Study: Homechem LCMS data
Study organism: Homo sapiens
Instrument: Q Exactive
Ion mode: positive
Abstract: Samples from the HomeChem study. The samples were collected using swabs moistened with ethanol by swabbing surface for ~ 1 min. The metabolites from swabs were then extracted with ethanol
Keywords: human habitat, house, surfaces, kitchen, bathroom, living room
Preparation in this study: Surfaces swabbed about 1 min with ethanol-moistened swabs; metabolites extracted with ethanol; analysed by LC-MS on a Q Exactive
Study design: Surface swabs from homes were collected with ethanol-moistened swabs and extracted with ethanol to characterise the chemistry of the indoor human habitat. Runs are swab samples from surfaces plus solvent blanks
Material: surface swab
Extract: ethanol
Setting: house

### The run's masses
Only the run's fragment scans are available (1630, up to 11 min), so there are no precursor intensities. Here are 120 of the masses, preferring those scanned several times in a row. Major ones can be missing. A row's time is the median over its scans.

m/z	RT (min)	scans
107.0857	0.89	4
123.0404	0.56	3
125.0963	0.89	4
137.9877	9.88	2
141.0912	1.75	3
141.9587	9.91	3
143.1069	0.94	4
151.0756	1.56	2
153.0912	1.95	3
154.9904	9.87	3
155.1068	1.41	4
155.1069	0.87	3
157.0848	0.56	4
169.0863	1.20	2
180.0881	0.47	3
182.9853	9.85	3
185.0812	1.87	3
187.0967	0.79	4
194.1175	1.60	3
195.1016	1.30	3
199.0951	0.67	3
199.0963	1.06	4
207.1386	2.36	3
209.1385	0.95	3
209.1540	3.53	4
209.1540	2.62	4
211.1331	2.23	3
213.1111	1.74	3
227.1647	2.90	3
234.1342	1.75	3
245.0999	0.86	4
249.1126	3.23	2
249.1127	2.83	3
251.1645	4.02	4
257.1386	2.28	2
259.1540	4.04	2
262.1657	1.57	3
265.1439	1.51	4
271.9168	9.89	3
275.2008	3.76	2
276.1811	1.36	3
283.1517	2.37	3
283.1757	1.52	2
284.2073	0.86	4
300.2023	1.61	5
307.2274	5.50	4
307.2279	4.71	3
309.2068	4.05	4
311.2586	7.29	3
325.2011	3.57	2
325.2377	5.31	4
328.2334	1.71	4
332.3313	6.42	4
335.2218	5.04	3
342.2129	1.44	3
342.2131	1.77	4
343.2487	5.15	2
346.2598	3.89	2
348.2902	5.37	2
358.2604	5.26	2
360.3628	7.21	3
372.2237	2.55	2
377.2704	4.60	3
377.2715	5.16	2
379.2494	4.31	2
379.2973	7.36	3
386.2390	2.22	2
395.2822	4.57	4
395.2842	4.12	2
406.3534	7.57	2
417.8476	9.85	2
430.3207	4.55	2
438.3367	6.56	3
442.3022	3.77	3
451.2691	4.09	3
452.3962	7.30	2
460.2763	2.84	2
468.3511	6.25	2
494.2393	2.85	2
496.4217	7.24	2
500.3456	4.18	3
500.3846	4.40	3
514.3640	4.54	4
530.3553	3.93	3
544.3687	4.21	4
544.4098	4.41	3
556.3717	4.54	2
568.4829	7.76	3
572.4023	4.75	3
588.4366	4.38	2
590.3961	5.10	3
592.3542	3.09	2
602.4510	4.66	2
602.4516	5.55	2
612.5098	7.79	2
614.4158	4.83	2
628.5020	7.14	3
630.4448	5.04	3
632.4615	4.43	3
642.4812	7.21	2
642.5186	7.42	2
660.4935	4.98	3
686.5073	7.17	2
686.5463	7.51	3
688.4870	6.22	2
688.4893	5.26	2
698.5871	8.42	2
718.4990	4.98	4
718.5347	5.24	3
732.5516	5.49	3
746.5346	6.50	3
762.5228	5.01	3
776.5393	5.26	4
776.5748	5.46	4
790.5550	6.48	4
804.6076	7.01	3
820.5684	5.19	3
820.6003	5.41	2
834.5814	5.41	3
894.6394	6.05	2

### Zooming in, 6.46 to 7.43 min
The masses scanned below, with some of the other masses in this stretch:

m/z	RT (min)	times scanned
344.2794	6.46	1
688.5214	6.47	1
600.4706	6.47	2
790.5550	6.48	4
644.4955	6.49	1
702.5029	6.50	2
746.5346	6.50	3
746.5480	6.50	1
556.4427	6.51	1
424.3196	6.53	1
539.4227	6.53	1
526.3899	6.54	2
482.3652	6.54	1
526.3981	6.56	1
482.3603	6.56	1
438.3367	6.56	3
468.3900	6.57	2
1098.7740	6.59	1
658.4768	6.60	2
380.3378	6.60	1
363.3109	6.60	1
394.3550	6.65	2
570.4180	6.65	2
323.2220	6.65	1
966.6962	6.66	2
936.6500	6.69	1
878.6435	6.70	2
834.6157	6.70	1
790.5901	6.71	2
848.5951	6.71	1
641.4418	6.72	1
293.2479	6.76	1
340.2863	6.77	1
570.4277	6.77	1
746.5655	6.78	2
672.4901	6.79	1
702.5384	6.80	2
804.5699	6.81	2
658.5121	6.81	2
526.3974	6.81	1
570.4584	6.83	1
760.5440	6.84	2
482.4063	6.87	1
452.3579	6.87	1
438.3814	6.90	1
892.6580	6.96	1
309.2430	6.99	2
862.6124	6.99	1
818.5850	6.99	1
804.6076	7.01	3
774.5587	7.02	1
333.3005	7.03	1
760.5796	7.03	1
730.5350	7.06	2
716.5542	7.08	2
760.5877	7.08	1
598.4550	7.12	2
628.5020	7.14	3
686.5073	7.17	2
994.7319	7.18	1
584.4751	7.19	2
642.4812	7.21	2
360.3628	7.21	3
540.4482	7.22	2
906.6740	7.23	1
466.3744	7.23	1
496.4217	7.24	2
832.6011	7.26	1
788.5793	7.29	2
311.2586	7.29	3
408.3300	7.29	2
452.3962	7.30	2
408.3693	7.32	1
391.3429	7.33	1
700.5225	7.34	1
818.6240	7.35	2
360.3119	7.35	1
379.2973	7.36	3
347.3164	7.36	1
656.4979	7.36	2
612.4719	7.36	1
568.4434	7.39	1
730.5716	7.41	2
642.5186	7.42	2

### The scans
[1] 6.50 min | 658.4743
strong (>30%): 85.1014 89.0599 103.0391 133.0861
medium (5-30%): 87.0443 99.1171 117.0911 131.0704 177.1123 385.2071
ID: [M+NH4]+ of C32H64O12; a weak lead is CCCCCCCCCCCCOCCOCCOCCOCCOCCOCCOCCOCCOCCOCC(=O)O or something close to it. (p = 0.58).
Peak formulas, by exact mass:
- 85.1014 C6H13+
- 87.0443 C4H7O2+
- 89.0599 C4H9O2+
- 99.1171 C7H15+
- 103.0391 C4H7O3+
- 117.0911 C6H13O2+
- 131.0704 C6H11O3+
- 177.1123 C8H17O4+
- 385.2071 C16H33O10+

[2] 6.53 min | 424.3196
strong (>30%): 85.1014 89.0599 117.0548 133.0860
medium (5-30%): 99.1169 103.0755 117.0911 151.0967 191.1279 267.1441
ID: Low-mass fragments fit 151.0967 C6H15O4+, 117.0911 C6H13O2+, 117.0548 C5H9O3+, 103.0755 C5H11O2+, 99.1169 C7H15+, 89.0599 C4H9O2+, 85.1014 C6H13+. Formula candidates: C21H47NO5P+, score 0.11. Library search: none.

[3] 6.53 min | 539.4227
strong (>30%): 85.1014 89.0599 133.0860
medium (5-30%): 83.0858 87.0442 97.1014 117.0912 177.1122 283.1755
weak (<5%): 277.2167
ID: Low-mass fragments fit 117.0912 C6H13O2+, 97.1014 C7H13+, 89.0599 C4H9O2+, 87.0442 C4H7O2+, 85.1014 C6H13+, 83.0858 C6H11+. Formula: undetermined. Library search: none.

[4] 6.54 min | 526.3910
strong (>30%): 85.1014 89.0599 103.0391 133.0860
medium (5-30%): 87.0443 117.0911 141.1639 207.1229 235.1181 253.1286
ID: Low-mass fragments fit 141.1639 C10H21+, 117.0911 C6H13O2+, 103.0391 C4H7O3+, 89.0599 C4H9O2+, 87.0443 C4H7O2+, 85.1014 C6H13+. Formula: undetermined. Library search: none. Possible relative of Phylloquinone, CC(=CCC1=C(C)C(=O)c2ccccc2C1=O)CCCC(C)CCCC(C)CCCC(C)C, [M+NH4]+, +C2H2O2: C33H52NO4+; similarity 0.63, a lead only.

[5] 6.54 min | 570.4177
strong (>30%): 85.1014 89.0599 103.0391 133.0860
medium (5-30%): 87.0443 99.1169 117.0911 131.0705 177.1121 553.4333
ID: Low-mass fragments fit 131.0705 C6H11O3+, 117.0911 C6H13O2+, 103.0391 C4H7O3+, 99.1169 C7H15+, 89.0599 C4H9O2+, 87.0443 C4H7O2+, 85.1014 C6H13+. Formula: undetermined. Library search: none.

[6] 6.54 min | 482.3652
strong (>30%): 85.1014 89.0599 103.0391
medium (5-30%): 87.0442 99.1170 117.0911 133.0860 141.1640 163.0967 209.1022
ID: Low-mass fragments fit 163.0967 C7H15O4+, 141.1640 C10H21+, 117.0911 C6H13O2+, 103.0391 C4H7O3+, 99.1170 C7H15+, 89.0599 C4H9O2+, 87.0442 C4H7O2+, 85.1014 C6H13+. Formula: undetermined. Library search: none.

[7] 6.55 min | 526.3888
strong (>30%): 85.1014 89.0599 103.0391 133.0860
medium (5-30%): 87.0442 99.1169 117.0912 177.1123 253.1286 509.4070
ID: Low-mass fragments fit 117.0912 C6H13O2+, 103.0391 C4H7O3+, 99.1169 C7H15+, 89.0599 C4H9O2+, 87.0442 C4H7O2+, 85.1014 C6H13+. Formula candidates: C26H57NO7P+, score 0.10. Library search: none.

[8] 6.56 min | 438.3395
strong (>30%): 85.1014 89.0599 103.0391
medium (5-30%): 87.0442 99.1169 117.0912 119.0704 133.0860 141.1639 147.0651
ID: Low-mass fragments fit 141.1639 C10H21+, 119.0704 C5H11O3+, 117.0912 C6H13O2+, 103.0391 C4H7O3+, 99.1169 C7H15+, 89.0599 C4H9O2+, 87.0442 C4H7O2+, 85.1014 C6H13+. Formula: undetermined. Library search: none.

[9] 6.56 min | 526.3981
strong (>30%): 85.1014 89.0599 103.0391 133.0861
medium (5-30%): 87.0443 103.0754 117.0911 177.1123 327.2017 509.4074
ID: Low-mass fragments fit 117.0911 C6H13O2+, 103.0754 C5H11O2+, 103.0391 C4H7O3+, 89.0599 C4H9O2+, 87.0443 C4H7O2+, 85.1014 C6H13+. Formula: undetermined. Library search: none.

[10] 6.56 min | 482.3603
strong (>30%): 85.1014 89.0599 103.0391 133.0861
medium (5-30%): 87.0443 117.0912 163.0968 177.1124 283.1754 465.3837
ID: Low-mass fragments fit 163.0968 C7H15O4+, 117.0912 C6H13O2+, 103.0391 C4H7O3+, 89.0599 C4H9O2+, 87.0443 C4H7O2+, 85.1014 C6H13+. Formula candidates: C24H53NO6P+, score 0.21. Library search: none.

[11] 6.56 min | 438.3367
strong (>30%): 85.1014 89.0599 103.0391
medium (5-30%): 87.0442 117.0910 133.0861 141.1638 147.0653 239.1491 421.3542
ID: Low-mass fragments fit 147.0653 C6H11O4+, 141.1638 C10H21+, 117.0910 C6H13O2+, 103.0391 C4H7O3+, 89.0599 C4H9O2+, 87.0442 C4H7O2+, 85.1014 C6H13+. Formula: undetermined. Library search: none.

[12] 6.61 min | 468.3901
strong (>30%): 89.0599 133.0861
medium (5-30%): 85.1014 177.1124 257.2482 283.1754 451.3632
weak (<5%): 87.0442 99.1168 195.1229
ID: C24H54NO7+; most likely C24H50O7 as [M+NH4]+. No structure assigned. (p = 0.82). Class: Organooxygen compounds.
Peak formulas, by exact mass:
- 85.1014 C6H13+
- 257.2482 C16H33O2+
- 283.1754 C12H27O7+
- 451.3632 C24H51O7+ loss of NH3
Candidates for C24H50O7 [M+NH4]+, with the chance of each:
- Hexaethylene glycol monododecyl ether, CCCCCCCCCCCCOCCOCCOCCOCCOCCOCCO: 0.38
- CCCCCCCCCCC(C)OCCOCCOCCOCCOCCOCCO (in silico): 0.05
- something else: 0.57

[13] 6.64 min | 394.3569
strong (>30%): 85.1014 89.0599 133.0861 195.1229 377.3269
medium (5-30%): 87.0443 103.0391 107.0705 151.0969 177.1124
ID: Low-mass fragments fit 151.0969 C6H15O4+, 107.0705 C4H11O3+, 103.0391 C4H7O3+, 89.0599 C4H9O2+, 87.0443 C4H7O2+, 85.1014 C6H13+. Formula: undetermined. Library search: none.

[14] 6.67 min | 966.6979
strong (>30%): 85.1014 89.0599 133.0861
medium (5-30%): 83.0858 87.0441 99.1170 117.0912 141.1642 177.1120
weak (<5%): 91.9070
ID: [M+NH4]+ of C47H96O18; a weak lead is CCCCCCCCCCCCCOCCOCCOCCOCCOCCOCCOCCOCCOCCOCCOCCOCCOCCOCCOCCOCCOCCO or something close to it. (p = 0.50).
Peak formulas, by exact mass:
- 83.0858 C6H11+
- 85.1014 C6H13+
- 87.0441 C4H7O2+
- 89.0599 C4H9O2+
- 99.1170 C7H15+
- 117.0912 C6H13O2+
- 141.1642 C10H21+
- 177.1120 C8H17O4+
Candidates for C47H96O18 [M+NH4]+, with the chance of each:
- CCCCCCCCCCCCCOCCOCCOCCOCCOCCOCCOCCOCCOCCOCCOCCOCCOCCOCCOCCOCCOCCO: 0.30
- CC(C)CCCCCCCCCCOCCOCCOCCOCCOCCOCCOCCOCCOCCOCCOCCOCCOCCOCCOCCOCCOCCO: 0.11
- something else: 0.59

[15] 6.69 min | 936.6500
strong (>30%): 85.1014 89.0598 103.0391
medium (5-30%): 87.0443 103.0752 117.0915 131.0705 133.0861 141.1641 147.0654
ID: Low-mass fragments fit 147.0654 C6H11O4+, 141.1641 C10H21+, 131.0705 C6H11O3+, 117.0915 C6H13O2+, 103.0752 C5H11O2+, 103.0391 C4H7O3+, 89.0598 C4H9O2+, 87.0443 C4H7O2+, 85.1014 C6H13+. Formula: undetermined. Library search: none.

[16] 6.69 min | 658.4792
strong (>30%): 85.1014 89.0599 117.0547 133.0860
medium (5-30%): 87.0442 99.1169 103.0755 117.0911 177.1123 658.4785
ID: Low-mass fragments fit 117.0911 C6H13O2+, 117.0547 C5H9O3+, 103.0755 C5H11O2+, 99.1169 C7H15+, 89.0599 C4H9O2+, 87.0442 C4H7O2+, 85.1014 C6H13+. Formula: undetermined. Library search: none.

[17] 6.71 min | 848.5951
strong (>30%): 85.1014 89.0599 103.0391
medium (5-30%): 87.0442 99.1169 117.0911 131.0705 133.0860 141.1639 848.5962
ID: C41H86NO16+; most likely C41H82O16 as [M+NH4]+. No structure assigned. (p = 0.74).
Peak formulas, by exact mass:
- 85.1014 C6H13+
- 87.0442 C4H7O2+
- 89.0599 C4H9O2+
- 99.1169 C7H15+
- 103.0391 C4H7O3+
- 117.0911 C6H13O2+
- 131.0705 C6H11O3+
- 141.1639 C10H21+
- 848.5962 precursor
Candidates for C41H82O16 [M+NH4]+, with the chance of each:
- CCCCCCCCCCCCCOCCOCCOCCOCCOCCOCCOCCOCCOCCOCCOCCOCCOCCOCC(=O)O (in silico): 0.09
- CCCCCCCCCCCCCOC(=O)COCCOCCOCCOCCOCCOCCOCCOCCOCCOCCOCCOCCOCCO (in silico): 0.03
- something else: 0.88

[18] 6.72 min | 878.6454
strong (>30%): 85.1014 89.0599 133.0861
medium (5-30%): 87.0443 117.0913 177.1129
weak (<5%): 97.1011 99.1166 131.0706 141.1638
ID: [M+NH4]+ of C43H88O16; a weak lead is CCCCCCCCCCCCCOCCOCCOCCOCCOCCOCCOCCOCCOCCOCCOCCOCCOCCOCCOCCO or something close to it. (p = 0.52).
Peak formulas, by exact mass:
- 85.1014 C6H13+
- 87.0443 C4H7O2+
- 89.0599 C4H9O2+
- 97.1011 C7H13+
- 117.0913 C6H13O2+
- 141.1638 C10H21+
- 177.1129 C8H17O4+
Candidates for C43H88O16 [M+NH4]+, with the chance of each:
- CCCCCCCCCCCCCOCCOCCOCCOCCOCCOCCOCCOCCOCCOCCOCCOCCOCCOCCOCCO: 0.15
- something else: 0.85

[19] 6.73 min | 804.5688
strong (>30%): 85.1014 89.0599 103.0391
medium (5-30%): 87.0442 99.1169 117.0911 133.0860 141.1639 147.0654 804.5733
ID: [M+NH4]+ of C39H78O15; a weak lead is CCCCCCCCCCCCCOCCOCCOCCOCCOCCOCCOCCOCCOCCOCCOCCOCCOCC(=O)O or something close to it. (p = 0.51).
Peak formulas, by exact mass:
- 85.1014 C6H13+
- 87.0442 C4H7O2+
- 89.0599 C4H9O2+
- 99.1169 C7H15+
- 103.0391 C4H7O3+
- 117.0911 C6H13O2+
- 141.1639 C10H21+
- 147.0654 C6H11O4+
- 804.5733 precursor
Candidates for C39H78O15 [M+NH4]+, with the chance of each:
- CCCCCCCCCCCCCOCCOCCOCCOCCOCCOCCOCCOCCOCCOCCOCCOCCOCC(=O)O: 0.44
- CCCCCCCCCCCCCOC(=O)COCCOCCOCCOCCOCCOCCOCCOCCOCCOCCOCCOCCO (in silico): 0.03
- CCCCCCCCCCCCOCCOCCOCCOCCOCCOCCOCCOCCOCCOCCOCCOCCOCC(=O)OC: 0.03
- something else: 0.50

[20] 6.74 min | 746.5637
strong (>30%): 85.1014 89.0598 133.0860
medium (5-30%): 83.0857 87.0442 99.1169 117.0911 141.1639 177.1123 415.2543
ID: C37H80NO13+; most likely C37H76O13 as [M+NH4]+. No structure assigned. (p = 0.74).
Peak formulas, by exact mass:
- 83.0857 C6H11+
- 85.1014 C6H13+
- 87.0442 C4H7O2+
- 89.0598 C4H9O2+
- 99.1169 C7H15+
- 117.0911 C6H13O2+
- 141.1639 C10H21+
- 177.1123 C8H17O4+
- 415.2543 C18H39O10+
Candidates for C37H76O13 [M+NH4]+, with the chance of each:
- CCCCCCCCCCCCCOCCOCCOCCOCCOCCOCCOCCOCCOCCOCCOCCOCCO: 0.37
- CC(C)CCCCCCCCCCOCCOCCOCCOCCOCCOCCOCCOCCOCCOCCOCCOCCO: 0.04
- something else: 0.59

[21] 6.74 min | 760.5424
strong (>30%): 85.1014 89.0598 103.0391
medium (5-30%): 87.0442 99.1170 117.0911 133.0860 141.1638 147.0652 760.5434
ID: [M+NH4]+ of C37H74O14; a weak lead is CCCCCCCCCCCCCOCCOCCOCCOCCOCCOCCOCCOCCOCCOCCOCCOCC(=O)O or something close to it. (p = 0.52). Class: Carboxylic acids and derivatives.
Peak formulas, by exact mass:
- 85.1014 C6H13+
- 87.0442 C4H7O2+
- 89.0598 C4H9O2+
- 99.1170 C7H15+
- 103.0391 C4H7O3+
- 117.0911 C6H13O2+
- 141.1638 C10H21+
- 147.0652 C6H11O4+
- 760.5434 precursor

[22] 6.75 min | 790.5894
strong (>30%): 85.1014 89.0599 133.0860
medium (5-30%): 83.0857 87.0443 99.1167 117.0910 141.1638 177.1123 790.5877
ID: C39H84NO14+; most likely C39H80O14 as [M+NH4]+. No structure assigned. (p = 0.82).
Peak formulas, by exact mass:
- 83.0857 C6H11+
- 85.1014 C6H13+
- 87.0443 C4H7O2+
- 89.0599 C4H9O2+
- 99.1167 C7H15+
- 117.0910 C6H13O2+
- 141.1638 C10H21+
- 177.1123 C8H17O4+
- 790.5877 precursor
Candidates for C39H80O14 [M+NH4]+, with the chance of each:
- CCCCCCCCCCCCCOCCOCCOCCOCCOCCOCCOCCOCCOCCOCCOCCOCCOCCO: 0.45
- CC(C)CCCCCCCCCCOCCOCCOCCOCCOCCOCCOCCOCCOCCOCCOCCOCCOCCO: 0.05
- something else: 0.50

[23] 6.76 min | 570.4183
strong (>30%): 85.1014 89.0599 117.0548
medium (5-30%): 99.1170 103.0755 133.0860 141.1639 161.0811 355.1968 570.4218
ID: Low-mass fragments fit 161.0811 C7H13O4+, 141.1639 C10H21+, 117.0548 C5H9O3+, 103.0755 C5H11O2+, 99.1170 C7H15+, 89.0599 C4H9O2+, 85.1014 C6H13+. Formula: undetermined. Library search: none.

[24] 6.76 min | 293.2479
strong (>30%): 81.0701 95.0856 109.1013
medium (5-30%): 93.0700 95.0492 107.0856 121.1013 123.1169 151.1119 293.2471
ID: Tentatively the lipid FA 18:3 methyl ester (C19H32O2, [M+H]+). (p = 0.54).
Peak formulas, by exact mass:
- 81.0701 C6H9+
- 93.0700 C7H9+
- 95.0492 C6H7O+
- 95.0856 C7H11+
- 107.0856 C8H11+
- 109.1013 C8H13+
- 121.1013 C9H13+
- 123.1169 C9H15+
- 151.1119 C10H15O+
- 293.2471 precursor

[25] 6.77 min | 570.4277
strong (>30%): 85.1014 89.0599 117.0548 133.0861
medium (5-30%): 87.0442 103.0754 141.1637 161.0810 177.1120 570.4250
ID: Low-mass fragments fit 161.0810 C7H13O4+, 141.1637 C10H21+, 117.0548 C5H9O3+, 103.0754 C5H11O2+, 89.0599 C4H9O2+, 87.0442 C4H7O2+, 85.1014 C6H13+. Formula: undetermined. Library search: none.

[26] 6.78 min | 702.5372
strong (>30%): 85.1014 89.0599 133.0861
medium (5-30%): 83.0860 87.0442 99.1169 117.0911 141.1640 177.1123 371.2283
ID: C35H76NO12+; most likely C35H72O12 as [M+NH4]+. No structure assigned. (p = 0.77).
Peak formulas, by exact mass:
- 83.0860 C6H11+
- 85.1014 C6H13+
- 87.0442 C4H7O2+
- 89.0599 C4H9O2+
- 99.1169 C7H15+
- 117.0911 C6H13O2+
- 141.1640 C10H21+
- 177.1123 C8H17O4+
- 371.2283 C16H35O9+
Candidates for C35H72O12 [M+NH4]+, with the chance of each:
- CCCCCCCCCCCCCOCCOCCOCCOCCOCCOCCOCCOCCOCCOCCOCCO: 0.47
- CC(C)CCCCCCCCCCOCCOCCOCCOCCOCCOCCOCCOCCOCCOCCOCCO: 0.04
- something else: 0.49

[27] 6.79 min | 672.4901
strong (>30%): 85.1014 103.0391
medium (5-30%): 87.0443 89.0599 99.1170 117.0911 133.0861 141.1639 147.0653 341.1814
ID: C33H70NO12+; most likely C33H66O12 as [M+NH4]+. No structure assigned. A better scan would help confirm this. (p = 0.80).
Peak formulas, by exact mass:
- 85.1014 C6H13+
- 87.0443 C4H7O2+
- 89.0599 C4H9O2+
- 99.1170 C7H15+
- 103.0391 C4H7O3+
- 117.0911 C6H13O2+
- 141.1639 C10H21+
- 147.0653 C6H11O4+
- 341.1814 C14H29O9+
Candidates for C33H66O12 [M+NH4]+, with the chance of each:
- CCCCCCCCCCCCOCCOCCOCCOCCOCCOCCOCCOCCOCCOCCC(=O)O: 0.12
- CCCCCCCCCCCCOCCOCCOCCOCCOCCOCCOCCOCCOCCOCC(=O)OC: 0.07
- CCCCCCCCCCCOCCOCCOCCOCCOCCOCCOCCOCCOCCOCCC(=O)OC (in silico): 0.05
- something else: 0.76

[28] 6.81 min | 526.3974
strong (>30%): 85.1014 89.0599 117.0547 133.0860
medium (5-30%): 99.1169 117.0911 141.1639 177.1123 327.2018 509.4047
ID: Low-mass fragments fit 141.1639 C10H21+, 117.0911 C6H13O2+, 117.0547 C5H9O3+, 99.1169 C7H15+, 89.0599 C4H9O2+, 85.1014 C6H13+. Formula: undetermined. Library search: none. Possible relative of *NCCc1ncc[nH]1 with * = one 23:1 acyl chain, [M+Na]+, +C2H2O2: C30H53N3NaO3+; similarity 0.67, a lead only.

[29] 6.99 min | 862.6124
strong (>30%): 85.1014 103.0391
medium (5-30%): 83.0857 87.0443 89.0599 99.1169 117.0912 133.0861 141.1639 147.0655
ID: Low-mass fragments fit 147.0655 C6H11O4+, 141.1639 C10H21+, 117.0912 C6H13O2+, 103.0391 C4H7O3+, 99.1169 C7H15+, 89.0599 C4H9O2+, 87.0443 C4H7O2+, 85.1014 C6H13+, 83.0857 C6H11+. Formula: undetermined. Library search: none.

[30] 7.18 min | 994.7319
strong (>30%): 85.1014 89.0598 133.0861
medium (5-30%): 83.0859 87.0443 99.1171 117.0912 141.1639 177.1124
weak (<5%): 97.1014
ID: C49H104NO18+; most likely C49H100O18 as [M+NH4]+. No structure assigned. (p = 0.79).
Peak formulas, by exact mass:
- 83.0859 C6H11+
- 85.1014 C6H13+
- 87.0443 C4H7O2+
- 89.0598 C4H9O2+
- 97.1014 C7H13+
- 99.1171 C7H15+
- 117.0912 C6H13O2+
- 141.1639 C10H21+
- 177.1124 C8H17O4+
Candidates for C49H100O18 [M+NH4]+, with the chance of each:
- CCCCCCCCCCCCCCCOCCOCCOCCOCCOCCOCCOCCOCCOCCOCCOCCOCCOCCOCCOCCOCCOCCO: 0.44
- something else: 0.56

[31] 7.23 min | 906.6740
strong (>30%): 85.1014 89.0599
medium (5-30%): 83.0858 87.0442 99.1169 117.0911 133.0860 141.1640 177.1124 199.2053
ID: C45H96NO16+; most likely C45H92O16 as [M+NH4]+. No structure assigned. (p = 0.90). Class: Organooxygen compounds.
Peak formulas, by exact mass:
- 83.0858 C6H11+
- 85.1014 C6H13+
- 87.0442 C4H7O2+
- 89.0599 C4H9O2+
- 99.1169 C7H15+
- 117.0911 C6H13O2+
- 141.1640 C10H21+
- 177.1124 C8H17O4+
- 199.2053 C13H27O+
Candidates for C45H92O16 [M+NH4]+, with the chance of each:
- CCCCCCCCCCOCC(C)OCC(C)OCC(C)OCC(C)OCC(C)OCCOCCOCCOCCOCCOCCOCCOCCOCCOCCO (in silico): 0.22
- something else: 0.78

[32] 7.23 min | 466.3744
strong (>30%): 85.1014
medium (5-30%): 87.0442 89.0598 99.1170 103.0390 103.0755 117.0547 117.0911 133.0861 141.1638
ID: C24H52NO7+; most likely C24H48O7 as [M+NH4]+. No structure assigned. (p = 0.97).
Peak formulas, by exact mass:
- 85.1014 C6H13+
- 87.0442 C4H7O2+
- 99.1170 C7H15+
- 103.0390 C4H7O3+
- 103.0755 C5H11O2+
- 117.0547 C5H9O3+
- 117.0911 C6H13O2+
- 141.1638 C10H21+
Candidates for C24H48O7 [M+NH4]+, with the chance of each:
- CCCCCCCCCCCCCOCCOCCOCCOCCOCC(=O)OC: 0.33
- something else: 0.67

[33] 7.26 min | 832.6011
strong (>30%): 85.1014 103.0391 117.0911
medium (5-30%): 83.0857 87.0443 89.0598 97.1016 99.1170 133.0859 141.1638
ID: C41H86NO15+; most likely C41H82O15 as [M+NH4]+. No structure assigned. (p = 0.96).
Peak formulas, by exact mass:
- 83.0857 C6H11+
- 85.1014 C6H13+
- 87.0443 C4H7O2+
- 89.0598 C4H9O2+
- 97.1016 C7H13+
- 99.1170 C7H15+
- 103.0391 C4H7O3+
- 117.0911 C6H13O2+
- 141.1638 C10H21+

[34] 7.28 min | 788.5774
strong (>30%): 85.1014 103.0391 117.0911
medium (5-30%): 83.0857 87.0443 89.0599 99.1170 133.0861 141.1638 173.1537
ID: Low-mass fragments fit 173.1537 C10H21O2+, 141.1638 C10H21+, 117.0911 C6H13O2+, 103.0391 C4H7O3+, 99.1170 C7H15+, 89.0599 C4H9O2+, 87.0443 C4H7O2+, 85.1014 C6H13+, 83.0857 C6H11+. Formula: undetermined. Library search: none.

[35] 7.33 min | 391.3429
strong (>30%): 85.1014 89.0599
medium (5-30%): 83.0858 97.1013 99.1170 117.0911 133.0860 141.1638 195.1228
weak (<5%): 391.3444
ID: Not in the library, but it fragments like 3,6,9,12-Tetraoxatetracosan-1-ol (CCCCCCCCCCCCOCCOCCOCCOCCO) offset by +28.0313 = +C2H4. Formula C22H46O5, [M+H]+. Treat the relationship as a lead only.
Peak formulas, by exact mass:
- 83.0858 C6H11+
- 85.1014 C6H13+
- 97.1013 C7H13+
- 99.1170 C7H15+
- 117.0911 C6H13O2+
- 141.1638 C10H21+
- 195.1228 C8H19O5+
- 391.3444 precursor

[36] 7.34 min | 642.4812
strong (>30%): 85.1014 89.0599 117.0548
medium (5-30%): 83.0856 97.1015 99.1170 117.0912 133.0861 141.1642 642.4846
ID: C32H68NO11+; most likely C32H64O11 as [M+NH4]+. No structure assigned. (p = 0.96).
Peak formulas, by exact mass:
- 83.0856 C6H11+
- 85.1014 C6H13+
- 89.0599 C4H9O2+
- 97.1015 C7H13+
- 99.1170 C7H15+
- 117.0548 C5H9O3+
- 117.0912 C6H13O2+
- 141.1642 C10H21+
- 642.4846 precursor

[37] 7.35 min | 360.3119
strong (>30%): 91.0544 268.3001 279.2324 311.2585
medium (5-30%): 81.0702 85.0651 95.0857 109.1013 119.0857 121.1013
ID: Best ion formula, uncertain: C20H42NO4+. (p = 0.77).
Peak formulas, by exact mass:
- 81.0702 C6H9+
- 85.0651 C5H9O+
- 91.0544 C7H7+
- 95.0857 C7H11+
- 109.1013 C8H13+
- 119.0857 C9H11+
- 121.1013 C9H13+
- 268.3001 C18H38N+ loss of C2H4O4
- 279.2324 C18H31O2+
- 311.2585 C19H35O3+

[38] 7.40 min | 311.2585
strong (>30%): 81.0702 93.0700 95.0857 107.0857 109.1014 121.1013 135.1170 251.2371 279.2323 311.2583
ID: The ion is C19H35O3+. (p = 1.00).
Peak formulas, by exact mass:
- 81.0702 C6H9+
- 93.0700 C7H9+
- 95.0857 C7H11+
- 107.0857 C8H11+
- 109.1014 C8H13+
- 121.1013 C9H13+
- 135.1170 C10H15+
- 251.2371 C17H31O+ loss of C2H4O2
- 279.2323 C18H31O2+ loss of CH4O
- 311.2583 precursor

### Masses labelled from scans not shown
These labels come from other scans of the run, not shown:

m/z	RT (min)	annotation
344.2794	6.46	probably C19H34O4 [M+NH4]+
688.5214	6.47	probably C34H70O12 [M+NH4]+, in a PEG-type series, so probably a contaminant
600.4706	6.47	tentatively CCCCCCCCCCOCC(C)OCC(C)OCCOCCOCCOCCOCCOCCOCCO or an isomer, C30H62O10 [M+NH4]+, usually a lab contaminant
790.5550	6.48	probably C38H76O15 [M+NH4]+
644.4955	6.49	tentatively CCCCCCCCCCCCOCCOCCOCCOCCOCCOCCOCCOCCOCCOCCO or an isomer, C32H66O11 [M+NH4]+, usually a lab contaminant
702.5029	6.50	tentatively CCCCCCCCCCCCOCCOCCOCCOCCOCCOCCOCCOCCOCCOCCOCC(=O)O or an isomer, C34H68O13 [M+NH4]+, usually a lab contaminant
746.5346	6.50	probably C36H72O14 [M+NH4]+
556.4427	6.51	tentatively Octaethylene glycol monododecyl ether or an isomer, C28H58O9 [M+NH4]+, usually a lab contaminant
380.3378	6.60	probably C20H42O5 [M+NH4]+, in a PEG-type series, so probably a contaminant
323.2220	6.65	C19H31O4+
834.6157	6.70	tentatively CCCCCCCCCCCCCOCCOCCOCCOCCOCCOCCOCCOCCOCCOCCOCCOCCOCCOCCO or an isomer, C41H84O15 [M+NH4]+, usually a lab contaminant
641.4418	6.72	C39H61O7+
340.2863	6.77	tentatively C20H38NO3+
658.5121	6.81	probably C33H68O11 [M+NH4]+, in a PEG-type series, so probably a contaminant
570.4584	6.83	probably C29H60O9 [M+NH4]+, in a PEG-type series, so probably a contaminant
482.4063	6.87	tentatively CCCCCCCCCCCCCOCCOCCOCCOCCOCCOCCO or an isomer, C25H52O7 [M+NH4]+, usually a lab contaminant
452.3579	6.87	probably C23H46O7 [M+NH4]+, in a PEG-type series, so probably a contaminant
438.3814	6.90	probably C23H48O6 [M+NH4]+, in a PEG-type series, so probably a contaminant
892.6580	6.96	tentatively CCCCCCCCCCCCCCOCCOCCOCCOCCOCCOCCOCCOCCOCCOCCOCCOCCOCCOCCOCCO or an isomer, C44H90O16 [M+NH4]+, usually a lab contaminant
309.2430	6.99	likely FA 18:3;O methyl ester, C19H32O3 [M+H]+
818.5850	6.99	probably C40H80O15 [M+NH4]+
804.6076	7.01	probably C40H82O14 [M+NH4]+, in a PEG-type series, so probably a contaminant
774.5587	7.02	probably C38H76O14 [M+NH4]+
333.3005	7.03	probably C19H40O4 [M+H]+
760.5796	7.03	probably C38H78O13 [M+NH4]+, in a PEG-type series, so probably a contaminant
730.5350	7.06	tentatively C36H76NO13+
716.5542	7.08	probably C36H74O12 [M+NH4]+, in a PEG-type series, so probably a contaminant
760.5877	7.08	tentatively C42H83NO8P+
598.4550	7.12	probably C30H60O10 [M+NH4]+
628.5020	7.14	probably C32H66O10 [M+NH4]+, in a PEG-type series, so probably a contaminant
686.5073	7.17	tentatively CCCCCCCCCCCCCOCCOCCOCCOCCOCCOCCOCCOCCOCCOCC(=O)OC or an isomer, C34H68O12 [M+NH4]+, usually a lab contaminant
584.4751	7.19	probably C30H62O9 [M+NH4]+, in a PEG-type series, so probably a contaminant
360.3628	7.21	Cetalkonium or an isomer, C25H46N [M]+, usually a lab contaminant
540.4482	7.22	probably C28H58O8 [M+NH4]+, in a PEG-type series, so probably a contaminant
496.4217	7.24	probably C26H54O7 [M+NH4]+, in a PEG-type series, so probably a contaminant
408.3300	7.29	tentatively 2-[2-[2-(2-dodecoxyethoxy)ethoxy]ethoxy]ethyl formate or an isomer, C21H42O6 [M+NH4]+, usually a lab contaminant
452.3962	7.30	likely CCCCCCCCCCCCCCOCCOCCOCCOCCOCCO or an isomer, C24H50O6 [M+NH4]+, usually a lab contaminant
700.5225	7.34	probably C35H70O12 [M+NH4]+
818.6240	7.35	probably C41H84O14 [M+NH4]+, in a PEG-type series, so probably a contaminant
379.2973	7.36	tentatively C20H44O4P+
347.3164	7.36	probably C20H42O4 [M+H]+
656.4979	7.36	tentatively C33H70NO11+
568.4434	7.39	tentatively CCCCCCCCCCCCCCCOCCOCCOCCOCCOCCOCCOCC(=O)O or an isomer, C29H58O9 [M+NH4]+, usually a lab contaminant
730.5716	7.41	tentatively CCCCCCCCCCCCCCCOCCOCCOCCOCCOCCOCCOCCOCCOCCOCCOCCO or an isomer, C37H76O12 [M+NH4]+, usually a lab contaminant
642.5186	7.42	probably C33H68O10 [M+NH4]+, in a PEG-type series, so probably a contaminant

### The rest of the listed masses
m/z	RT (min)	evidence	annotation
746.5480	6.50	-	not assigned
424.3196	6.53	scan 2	not assigned
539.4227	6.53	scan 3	not assigned
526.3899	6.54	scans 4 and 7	not assigned
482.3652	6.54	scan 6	not assigned
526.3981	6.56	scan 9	not assigned
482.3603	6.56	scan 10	not assigned
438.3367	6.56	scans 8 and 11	not assigned
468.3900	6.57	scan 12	probably C24H50O7 [M+NH4]+, in a PEG-type series, so probably a contaminant
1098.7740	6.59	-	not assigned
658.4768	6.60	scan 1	tentatively CCCCCCCCCCCCOCCOCCOCCOCCOCCOCCOCCOCCOCCOCC(=O)O or an isomer, C32H64O12 [M+NH4]+, usually a lab contaminant
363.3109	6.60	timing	probably [M+H]+ of the molecule that gives 380.3378 (C20H42O5), in a PEG-type series, so probably a contaminant
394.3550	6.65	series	likely a PEG-type polymer or detergent, in a series with steps of C2H4O
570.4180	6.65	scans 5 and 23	not assigned
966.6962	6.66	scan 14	tentatively CCCCCCCCCCCCCOCCOCCOCCOCCOCCOCCOCCOCCOCCOCCOCCOCCOCCOCCOCCOCCOCCO or an isomer, C47H96O18 [M+NH4]+, usually a lab contaminant
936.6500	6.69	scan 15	not assigned
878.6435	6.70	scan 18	tentatively CCCCCCCCCCCCCOCCOCCOCCOCCOCCOCCOCCOCCOCCOCCOCCOCCOCCOCCOCCO or an isomer, C43H88O16 [M+NH4]+, usually a lab contaminant
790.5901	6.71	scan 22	probably C39H80O14 [M+NH4]+, in a PEG-type series, so probably a contaminant
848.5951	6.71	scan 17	probably C41H82O16 [M+NH4]+
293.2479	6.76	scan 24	tentatively FA 18:3 methyl ester, C19H32O2 [M+H]+
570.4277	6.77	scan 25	not assigned
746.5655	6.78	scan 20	probably C37H76O13 [M+NH4]+, in a PEG-type series, so probably a contaminant
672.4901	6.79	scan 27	probably C33H66O12 [M+NH4]+, in a PEG-type series, so probably a contaminant
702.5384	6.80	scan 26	probably C35H72O12 [M+NH4]+, in a PEG-type series, so probably a contaminant
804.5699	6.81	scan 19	tentatively CCCCCCCCCCCCCOCCOCCOCCOCCOCCOCCOCCOCCOCCOCCOCCOCCOCC(=O)O or an isomer, C39H78O15 [M+NH4]+, usually a lab contaminant
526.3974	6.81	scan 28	not assigned
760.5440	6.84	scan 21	tentatively CCCCCCCCCCCCCOCCOCCOCCOCCOCCOCCOCCOCCOCCOCCOCCOCC(=O)O or an isomer, C37H74O14 [M+NH4]+, usually a lab contaminant
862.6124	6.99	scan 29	not assigned
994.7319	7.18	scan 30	probably C49H100O18 [M+NH4]+, in a PEG-type series, so probably a contaminant
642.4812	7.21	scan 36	probably C32H64O11 [M+NH4]+
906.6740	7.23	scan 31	probably C45H92O16 [M+NH4]+, in a PEG-type series, so probably a contaminant
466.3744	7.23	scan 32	probably C24H48O7 [M+NH4]+
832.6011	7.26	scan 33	probably C41H82O15 [M+NH4]+
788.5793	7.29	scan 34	not assigned
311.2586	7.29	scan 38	C19H35O3+
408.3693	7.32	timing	probably [M+NH4]+ of the molecule that gives 391.3429 (C22H46O5)
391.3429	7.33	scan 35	probably C22H46O5 [M+H]+
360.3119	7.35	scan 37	tentatively C20H42NO4+
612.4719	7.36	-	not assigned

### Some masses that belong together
- At 6.60 min, 2 masses probably come from one molecule, C20H42O5, in a PEG-type series, so probably a contaminant: 380.3378 [M+NH4]+ and 363.3109 [M+H]+.
- At 7.33 min, 2 masses probably come from one molecule, C22H46O5: 391.3429 [M+H]+ and 408.3693 [M+NH4]+.